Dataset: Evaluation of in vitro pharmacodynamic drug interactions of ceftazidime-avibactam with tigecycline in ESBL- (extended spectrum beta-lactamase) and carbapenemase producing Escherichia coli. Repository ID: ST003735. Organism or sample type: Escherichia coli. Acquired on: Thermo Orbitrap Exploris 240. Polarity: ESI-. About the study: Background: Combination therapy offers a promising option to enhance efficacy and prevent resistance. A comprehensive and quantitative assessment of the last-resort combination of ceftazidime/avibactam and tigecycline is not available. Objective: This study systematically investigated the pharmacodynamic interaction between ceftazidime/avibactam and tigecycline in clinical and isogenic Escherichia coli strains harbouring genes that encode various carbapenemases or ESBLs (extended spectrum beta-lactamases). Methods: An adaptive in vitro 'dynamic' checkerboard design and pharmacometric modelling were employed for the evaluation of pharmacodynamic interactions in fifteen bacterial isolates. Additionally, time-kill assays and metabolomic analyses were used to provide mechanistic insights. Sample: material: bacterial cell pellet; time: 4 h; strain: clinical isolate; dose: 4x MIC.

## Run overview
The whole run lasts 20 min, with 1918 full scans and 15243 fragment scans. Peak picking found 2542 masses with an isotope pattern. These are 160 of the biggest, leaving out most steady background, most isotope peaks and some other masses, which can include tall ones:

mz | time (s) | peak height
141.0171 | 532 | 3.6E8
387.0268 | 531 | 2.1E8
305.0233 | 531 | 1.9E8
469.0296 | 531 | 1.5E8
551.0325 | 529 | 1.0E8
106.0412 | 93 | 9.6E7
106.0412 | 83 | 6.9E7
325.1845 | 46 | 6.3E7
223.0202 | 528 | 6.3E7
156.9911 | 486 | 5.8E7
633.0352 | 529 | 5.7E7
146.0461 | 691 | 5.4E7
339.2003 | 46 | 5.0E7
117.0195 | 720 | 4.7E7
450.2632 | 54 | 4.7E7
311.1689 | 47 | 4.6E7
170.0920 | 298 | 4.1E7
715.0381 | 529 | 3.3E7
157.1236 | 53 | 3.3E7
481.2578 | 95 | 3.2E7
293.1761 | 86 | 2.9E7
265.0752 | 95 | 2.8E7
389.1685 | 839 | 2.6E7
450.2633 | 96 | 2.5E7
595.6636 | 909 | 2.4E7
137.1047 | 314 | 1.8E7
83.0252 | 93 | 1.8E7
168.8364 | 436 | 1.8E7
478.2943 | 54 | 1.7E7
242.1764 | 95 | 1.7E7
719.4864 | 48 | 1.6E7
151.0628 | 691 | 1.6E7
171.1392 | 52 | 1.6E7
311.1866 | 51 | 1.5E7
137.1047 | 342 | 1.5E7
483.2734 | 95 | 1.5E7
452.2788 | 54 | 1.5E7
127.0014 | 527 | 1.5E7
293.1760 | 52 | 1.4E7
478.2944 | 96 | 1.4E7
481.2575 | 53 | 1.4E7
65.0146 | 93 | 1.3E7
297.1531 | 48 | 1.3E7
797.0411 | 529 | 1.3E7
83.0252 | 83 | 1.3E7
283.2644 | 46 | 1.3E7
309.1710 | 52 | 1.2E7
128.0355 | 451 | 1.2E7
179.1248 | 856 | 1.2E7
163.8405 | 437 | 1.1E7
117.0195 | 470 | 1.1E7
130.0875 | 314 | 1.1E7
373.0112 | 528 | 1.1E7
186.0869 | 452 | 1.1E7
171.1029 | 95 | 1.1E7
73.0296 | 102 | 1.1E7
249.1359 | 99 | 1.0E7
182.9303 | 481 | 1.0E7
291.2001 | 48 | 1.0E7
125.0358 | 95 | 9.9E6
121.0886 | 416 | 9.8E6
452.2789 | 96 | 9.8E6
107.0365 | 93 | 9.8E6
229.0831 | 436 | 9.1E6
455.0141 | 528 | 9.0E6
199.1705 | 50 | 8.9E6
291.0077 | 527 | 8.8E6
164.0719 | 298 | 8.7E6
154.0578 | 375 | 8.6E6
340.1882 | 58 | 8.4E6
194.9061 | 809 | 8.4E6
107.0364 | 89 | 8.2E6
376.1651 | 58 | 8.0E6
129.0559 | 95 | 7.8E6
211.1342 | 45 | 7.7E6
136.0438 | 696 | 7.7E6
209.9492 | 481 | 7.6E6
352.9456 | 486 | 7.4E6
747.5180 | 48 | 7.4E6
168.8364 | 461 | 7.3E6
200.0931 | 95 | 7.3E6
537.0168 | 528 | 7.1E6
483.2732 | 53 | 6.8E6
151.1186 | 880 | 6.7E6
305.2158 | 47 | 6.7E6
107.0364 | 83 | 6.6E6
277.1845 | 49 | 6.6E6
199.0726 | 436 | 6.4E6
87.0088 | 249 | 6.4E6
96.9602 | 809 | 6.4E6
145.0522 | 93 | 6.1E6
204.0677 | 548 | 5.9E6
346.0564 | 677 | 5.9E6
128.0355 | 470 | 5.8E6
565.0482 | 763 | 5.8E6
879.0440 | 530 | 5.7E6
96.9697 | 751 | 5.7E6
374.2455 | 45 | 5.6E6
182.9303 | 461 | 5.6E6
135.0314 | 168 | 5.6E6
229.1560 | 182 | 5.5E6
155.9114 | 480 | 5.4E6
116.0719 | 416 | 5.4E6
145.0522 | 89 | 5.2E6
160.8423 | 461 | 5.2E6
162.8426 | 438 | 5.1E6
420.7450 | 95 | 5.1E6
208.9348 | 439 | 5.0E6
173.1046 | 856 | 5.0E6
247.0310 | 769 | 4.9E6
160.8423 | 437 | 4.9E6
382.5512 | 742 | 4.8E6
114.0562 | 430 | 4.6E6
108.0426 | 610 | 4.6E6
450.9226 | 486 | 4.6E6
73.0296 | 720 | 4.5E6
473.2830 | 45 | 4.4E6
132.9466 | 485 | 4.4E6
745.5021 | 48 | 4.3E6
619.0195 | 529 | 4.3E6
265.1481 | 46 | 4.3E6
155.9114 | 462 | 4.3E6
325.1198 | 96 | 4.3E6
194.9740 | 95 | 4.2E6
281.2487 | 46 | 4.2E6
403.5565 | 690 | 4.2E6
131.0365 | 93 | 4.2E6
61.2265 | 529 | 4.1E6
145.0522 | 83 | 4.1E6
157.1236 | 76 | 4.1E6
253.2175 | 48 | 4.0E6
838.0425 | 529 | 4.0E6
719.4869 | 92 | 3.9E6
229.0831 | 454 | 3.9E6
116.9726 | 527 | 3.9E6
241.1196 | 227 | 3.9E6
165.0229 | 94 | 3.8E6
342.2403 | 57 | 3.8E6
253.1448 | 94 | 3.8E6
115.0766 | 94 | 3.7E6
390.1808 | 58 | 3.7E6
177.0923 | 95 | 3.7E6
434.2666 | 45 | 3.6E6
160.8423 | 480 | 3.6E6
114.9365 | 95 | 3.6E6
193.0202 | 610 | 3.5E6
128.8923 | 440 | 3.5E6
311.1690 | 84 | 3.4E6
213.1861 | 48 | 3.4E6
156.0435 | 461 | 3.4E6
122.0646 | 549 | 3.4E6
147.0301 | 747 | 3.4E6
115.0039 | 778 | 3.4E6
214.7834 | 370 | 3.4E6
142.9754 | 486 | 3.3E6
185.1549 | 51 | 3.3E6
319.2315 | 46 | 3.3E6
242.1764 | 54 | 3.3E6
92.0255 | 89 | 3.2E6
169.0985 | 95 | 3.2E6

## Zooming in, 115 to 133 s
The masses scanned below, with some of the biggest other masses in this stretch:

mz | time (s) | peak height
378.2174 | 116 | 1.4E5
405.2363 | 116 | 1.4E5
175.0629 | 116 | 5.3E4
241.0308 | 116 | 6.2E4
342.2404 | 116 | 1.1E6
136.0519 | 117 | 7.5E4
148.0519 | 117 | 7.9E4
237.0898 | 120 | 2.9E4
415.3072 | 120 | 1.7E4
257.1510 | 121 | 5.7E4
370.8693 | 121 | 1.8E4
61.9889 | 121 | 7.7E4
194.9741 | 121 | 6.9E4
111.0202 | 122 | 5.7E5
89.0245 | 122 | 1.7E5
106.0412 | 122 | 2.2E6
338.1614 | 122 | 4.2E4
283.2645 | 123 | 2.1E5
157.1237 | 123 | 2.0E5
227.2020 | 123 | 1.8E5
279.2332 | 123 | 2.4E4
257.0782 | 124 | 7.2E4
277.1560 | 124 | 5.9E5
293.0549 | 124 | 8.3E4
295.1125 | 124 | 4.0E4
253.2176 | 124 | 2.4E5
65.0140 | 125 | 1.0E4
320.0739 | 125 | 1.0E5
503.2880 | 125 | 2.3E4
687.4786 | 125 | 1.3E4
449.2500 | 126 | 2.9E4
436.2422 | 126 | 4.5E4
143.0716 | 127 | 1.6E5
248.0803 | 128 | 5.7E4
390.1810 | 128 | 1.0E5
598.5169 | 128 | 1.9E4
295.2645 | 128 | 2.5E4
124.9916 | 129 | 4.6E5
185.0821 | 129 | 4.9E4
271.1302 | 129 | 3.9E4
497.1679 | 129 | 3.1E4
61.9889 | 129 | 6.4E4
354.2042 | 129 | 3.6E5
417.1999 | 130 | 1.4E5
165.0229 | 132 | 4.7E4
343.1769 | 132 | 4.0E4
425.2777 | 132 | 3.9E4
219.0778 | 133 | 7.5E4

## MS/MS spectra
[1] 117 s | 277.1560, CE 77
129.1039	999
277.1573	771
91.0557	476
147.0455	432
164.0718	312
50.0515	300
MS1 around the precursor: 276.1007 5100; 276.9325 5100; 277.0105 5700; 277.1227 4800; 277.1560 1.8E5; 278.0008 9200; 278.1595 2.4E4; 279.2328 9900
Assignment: Ion formula C15H21N2O3-; adduct and structure open. Confidence 1.00. Class: Carboxylic acids and derivatives.
Annotated peaks:
  277.1573 precursor
  164.0718 C9H10NO2-
  147.0455 C9H7O2-
  129.1039 C6H13N2O-
  91.0557 C7H7-

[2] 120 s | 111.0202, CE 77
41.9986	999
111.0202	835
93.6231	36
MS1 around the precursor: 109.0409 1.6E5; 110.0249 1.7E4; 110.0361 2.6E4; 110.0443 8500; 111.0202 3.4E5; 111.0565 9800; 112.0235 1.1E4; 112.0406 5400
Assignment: Ion formula C4H3N2O2-; adduct and structure open. A better scan would help confirm this. Confidence 0.98.
Annotated peaks:
  111.0202 precursor
  41.9986 CNO-

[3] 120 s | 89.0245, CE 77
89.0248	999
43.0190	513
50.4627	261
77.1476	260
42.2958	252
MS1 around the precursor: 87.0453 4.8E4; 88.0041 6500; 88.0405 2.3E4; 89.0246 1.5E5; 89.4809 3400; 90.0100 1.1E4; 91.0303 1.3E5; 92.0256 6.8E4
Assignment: Ion formula C3H5O3-; adduct and structure open. A better scan would help confirm this.

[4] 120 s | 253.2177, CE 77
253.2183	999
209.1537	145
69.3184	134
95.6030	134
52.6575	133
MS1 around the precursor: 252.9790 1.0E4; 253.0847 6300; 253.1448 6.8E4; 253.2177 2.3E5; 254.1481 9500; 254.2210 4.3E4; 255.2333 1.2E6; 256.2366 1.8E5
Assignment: Ion formula C16H29O2-; adduct and structure open. A better scan would help confirm this.

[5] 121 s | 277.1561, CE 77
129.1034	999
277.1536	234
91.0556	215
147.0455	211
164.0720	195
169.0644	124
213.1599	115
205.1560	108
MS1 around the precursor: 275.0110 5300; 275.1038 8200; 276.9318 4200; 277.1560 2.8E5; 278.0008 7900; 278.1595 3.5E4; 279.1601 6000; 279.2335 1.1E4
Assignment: Ion formula C15H21N2O3-; adduct and structure open. Confidence 1.00. Class: Carboxylic acids and derivatives.
Annotated peaks:
  277.1536 precursor
  164.0720 C9H10NO2-
  147.0455 C9H7O2-
  129.1034 C6H13N2O-
  91.0556 C7H7-

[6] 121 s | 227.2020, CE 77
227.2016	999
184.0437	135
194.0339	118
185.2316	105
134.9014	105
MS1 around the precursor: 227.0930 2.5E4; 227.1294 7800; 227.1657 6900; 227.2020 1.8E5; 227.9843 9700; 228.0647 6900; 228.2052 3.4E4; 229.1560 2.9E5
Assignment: Ion formula C14H27O2-; adduct and structure open.

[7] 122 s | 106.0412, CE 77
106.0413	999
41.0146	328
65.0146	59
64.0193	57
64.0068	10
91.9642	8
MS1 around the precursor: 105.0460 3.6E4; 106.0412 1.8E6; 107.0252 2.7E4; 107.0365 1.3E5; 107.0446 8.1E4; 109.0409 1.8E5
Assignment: Ion formula C5H4N3-; adduct and structure open. Confidence 1.00.
Annotated peaks:
  106.0413 precursor
  65.0146 C3HN2-
  64.0193 C4H2N-

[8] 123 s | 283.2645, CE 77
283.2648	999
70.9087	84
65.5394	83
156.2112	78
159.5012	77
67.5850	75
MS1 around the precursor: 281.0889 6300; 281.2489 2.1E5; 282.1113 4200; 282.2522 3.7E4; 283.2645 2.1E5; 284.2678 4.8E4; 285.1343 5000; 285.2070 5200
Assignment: Ion formula C18H35O2-; adduct and structure open. A better scan would help confirm this.

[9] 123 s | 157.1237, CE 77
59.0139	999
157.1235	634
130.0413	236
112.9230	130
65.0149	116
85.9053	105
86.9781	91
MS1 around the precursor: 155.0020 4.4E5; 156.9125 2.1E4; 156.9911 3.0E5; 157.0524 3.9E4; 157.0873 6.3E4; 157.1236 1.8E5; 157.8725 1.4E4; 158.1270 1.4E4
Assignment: C9H17O2-; most likely C9H18O2 as [M-H]-. No structure assigned. Confidence 0.97.
Chance of each structure for C9H18O2 [M-H]-:
  3,5,5-trimethyl-hexanoic acid, CC(CC(=O)O)CC(C)(C)C 0.33
  Heptyl acetate, CCCCCCCOC(C)=O 0.03
  not listed 0.64
Annotated peaks:
  157.1235 precursor
  59.0139 C2H3O2-

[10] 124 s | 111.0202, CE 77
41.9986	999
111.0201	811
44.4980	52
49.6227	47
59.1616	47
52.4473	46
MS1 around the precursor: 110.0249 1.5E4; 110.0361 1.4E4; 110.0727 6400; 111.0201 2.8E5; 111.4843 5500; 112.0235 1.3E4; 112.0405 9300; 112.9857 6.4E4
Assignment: Ion formula C4H3N2O2-; adduct and structure open. A better scan would help confirm this. Confidence 0.98.
Annotated peaks:
  111.0201 precursor
  41.9986 CNO-

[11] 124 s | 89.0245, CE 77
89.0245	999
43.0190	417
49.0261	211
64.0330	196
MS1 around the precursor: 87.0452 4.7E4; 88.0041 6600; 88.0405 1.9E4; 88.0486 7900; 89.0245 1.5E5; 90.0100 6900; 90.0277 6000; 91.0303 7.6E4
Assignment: Ion formula C3H5O3-; adduct and structure open. Confidence 1.00.
Annotated peaks:
  89.0245 precursor
  43.0190 C2H3O-

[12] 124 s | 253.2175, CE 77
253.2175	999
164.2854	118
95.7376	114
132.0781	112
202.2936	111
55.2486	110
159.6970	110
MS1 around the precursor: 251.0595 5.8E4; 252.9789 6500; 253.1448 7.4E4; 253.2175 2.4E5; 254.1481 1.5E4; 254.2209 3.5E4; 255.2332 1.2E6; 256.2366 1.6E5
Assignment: Ion formula C16H29O2-; adduct and structure open. A better scan would help confirm this.

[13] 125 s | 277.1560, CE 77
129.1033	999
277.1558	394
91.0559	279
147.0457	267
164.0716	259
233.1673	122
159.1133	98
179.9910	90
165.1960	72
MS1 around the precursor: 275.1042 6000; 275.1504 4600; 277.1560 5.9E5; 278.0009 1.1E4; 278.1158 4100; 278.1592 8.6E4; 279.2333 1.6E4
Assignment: Ion formula C15H21N2O3-; adduct and structure open. Confidence 1.00. Class: Carboxylic acids and derivatives.
Annotated peaks:
  277.1558 precursor
  233.1673 C14H21N2O-
  164.0716 C9H10NO2-
  159.1133 C7H15N2O2-
  147.0457 C9H7O2-
  129.1033 C6H13N2O-
  91.0559 C7H7-

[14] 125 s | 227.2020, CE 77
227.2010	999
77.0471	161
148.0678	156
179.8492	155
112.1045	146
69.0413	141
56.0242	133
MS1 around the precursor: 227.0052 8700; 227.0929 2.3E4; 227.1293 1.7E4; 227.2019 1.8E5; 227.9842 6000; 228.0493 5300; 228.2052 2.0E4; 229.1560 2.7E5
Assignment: Best ion formula, uncertain: C14H27O2-.

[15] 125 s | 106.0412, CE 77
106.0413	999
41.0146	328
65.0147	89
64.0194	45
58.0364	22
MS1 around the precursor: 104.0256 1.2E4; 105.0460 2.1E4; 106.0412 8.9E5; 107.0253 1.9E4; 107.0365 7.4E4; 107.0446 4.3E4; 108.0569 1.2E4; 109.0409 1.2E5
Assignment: C5H4N3-; most likely C5H5N3 as [M-H]-. No structure assigned. Confidence 0.90.
Chance of each structure for C5H5N3 [M-H]-:
  5-ethynyl-1H-imidazol-2-amine, C#Cc1cnc(N)[nH]1 0.11
  CC(CC#N)=NC#N (in silico) 0.04
  not listed 0.85
Annotated peaks:
  106.0413 precursor
  65.0147 C3HN2-
  64.0194 C4H2N-

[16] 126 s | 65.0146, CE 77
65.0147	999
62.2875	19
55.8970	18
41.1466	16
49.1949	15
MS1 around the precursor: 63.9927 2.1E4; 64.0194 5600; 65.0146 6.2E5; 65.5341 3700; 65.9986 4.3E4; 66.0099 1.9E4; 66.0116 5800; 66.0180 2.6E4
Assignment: Ion formula C3HN2-; adduct and structure open. Another ion of the same compound would help confirm this.

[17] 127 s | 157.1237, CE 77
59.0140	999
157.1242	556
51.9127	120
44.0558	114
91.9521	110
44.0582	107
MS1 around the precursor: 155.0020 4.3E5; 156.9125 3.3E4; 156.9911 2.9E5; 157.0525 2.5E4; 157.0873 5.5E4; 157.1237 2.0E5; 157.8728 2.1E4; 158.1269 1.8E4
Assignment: C9H17O2-; most likely C9H18O2 as [M-H]-. No structure assigned. Confidence 0.83. The spectrum may be mixed.
Chance of each structure for C9H18O2 [M-H]-:
  Heptyl acetate, CCCCCCCOC(C)=O 0.28
  not listed 0.72
Annotated peaks:
  157.1242 precursor
  59.0140 C2H3O2-

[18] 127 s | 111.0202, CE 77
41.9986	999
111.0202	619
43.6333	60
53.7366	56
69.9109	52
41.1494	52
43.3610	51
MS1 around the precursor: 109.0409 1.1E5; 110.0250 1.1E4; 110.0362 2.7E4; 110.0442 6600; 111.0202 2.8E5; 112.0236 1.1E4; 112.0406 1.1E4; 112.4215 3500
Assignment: Ion formula C4H3N2O2-; adduct and structure open. A better scan would help confirm this. Confidence 0.98.
Annotated peaks:
  111.0202 precursor
  41.9986 CNO-

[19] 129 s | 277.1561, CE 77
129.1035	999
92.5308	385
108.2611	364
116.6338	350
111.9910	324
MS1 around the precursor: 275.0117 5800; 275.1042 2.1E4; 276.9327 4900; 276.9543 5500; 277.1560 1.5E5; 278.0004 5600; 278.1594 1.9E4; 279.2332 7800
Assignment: [M-H]- of C15H22N2O3: H-Ile-Phe, CCC(C)C(N)C(=O)NC(Cc1ccccc1)C(=O)O, or an isomer much like it. A better scan would help confirm this. Confidence 0.90.
Annotated peaks:
  129.1035 C6H13N2O-
  111.9910 C3N2O3-•

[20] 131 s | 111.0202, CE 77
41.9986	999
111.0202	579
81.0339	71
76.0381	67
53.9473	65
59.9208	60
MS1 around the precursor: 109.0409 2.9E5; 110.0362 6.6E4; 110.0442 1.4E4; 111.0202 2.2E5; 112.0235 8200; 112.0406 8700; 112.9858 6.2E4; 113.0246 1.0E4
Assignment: Ion formula C4H3N2O2-; adduct and structure open. Confidence 1.00.
Annotated peaks:
  111.0202 precursor
  41.9986 CNO-

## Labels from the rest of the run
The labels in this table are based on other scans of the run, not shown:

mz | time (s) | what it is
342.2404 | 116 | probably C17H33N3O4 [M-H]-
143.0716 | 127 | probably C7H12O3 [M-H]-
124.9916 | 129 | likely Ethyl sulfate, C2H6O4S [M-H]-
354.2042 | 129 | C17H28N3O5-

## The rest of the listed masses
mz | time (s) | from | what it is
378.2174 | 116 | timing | probably [M+Cl]- of the molecule that gives 342.2404 (C17H33N3O4)
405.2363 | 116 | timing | probably [M+NO3]- of the molecule that gives 342.2404 (C17H33N3O4)
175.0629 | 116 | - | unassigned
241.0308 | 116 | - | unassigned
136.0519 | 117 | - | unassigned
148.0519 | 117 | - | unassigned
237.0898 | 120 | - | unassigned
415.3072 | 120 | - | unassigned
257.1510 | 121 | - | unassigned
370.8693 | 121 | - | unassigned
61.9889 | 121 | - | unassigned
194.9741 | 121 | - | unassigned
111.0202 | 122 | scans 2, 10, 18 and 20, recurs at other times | probably C4H3N2O2- (perhaps background, or a peak's tail)
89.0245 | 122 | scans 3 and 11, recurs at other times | probably C3H5O3- (perhaps background, or a peak's tail)
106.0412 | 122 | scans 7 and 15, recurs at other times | probably C5H5N3 [M-H]- (perhaps background, or a peak's tail)
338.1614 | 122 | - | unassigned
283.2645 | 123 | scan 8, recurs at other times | probably C18H35O2- (perhaps background, or a peak's tail)
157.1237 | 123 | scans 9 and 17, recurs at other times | probably C9H18O2 [M-H]- (perhaps background, or a peak's tail)
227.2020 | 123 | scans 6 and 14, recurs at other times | probably C14H27O2- (perhaps background, or a peak's tail)
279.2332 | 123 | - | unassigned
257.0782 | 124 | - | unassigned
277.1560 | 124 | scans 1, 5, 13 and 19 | likely H-Ile-Phe or an isomer, C15H22N2O3 [M-H]-
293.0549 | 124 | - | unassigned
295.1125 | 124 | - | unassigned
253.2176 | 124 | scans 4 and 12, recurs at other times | probably C16H29O2- (perhaps background, or a peak's tail)
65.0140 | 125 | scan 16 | probably C3HN2-
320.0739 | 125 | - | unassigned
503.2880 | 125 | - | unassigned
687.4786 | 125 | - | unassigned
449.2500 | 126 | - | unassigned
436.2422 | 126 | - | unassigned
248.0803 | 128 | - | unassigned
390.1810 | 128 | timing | probably [M+Cl]- of the molecule that gives 354.2042 (C17H29N3O5)
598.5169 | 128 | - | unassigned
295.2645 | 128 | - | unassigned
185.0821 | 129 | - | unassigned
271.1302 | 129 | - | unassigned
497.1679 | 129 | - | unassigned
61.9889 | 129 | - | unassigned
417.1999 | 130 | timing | probably [M+NO3]- of the molecule that gives 354.2042 (C17H29N3O5)
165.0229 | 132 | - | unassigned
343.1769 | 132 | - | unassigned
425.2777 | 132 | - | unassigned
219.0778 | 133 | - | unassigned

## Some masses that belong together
- At 116 s, 3 masses probably come from one molecule, C17H33N3O4: 342.2404 [M-H]-, 378.2174 [M+Cl]- and 405.2363 [M+NO3]-.
- At 129 s, 3 masses probably come from one molecule, C17H29N3O5: 354.2042 [M-H]-, 390.1810 [M+Cl]- and 417.1999 [M+NO3]-.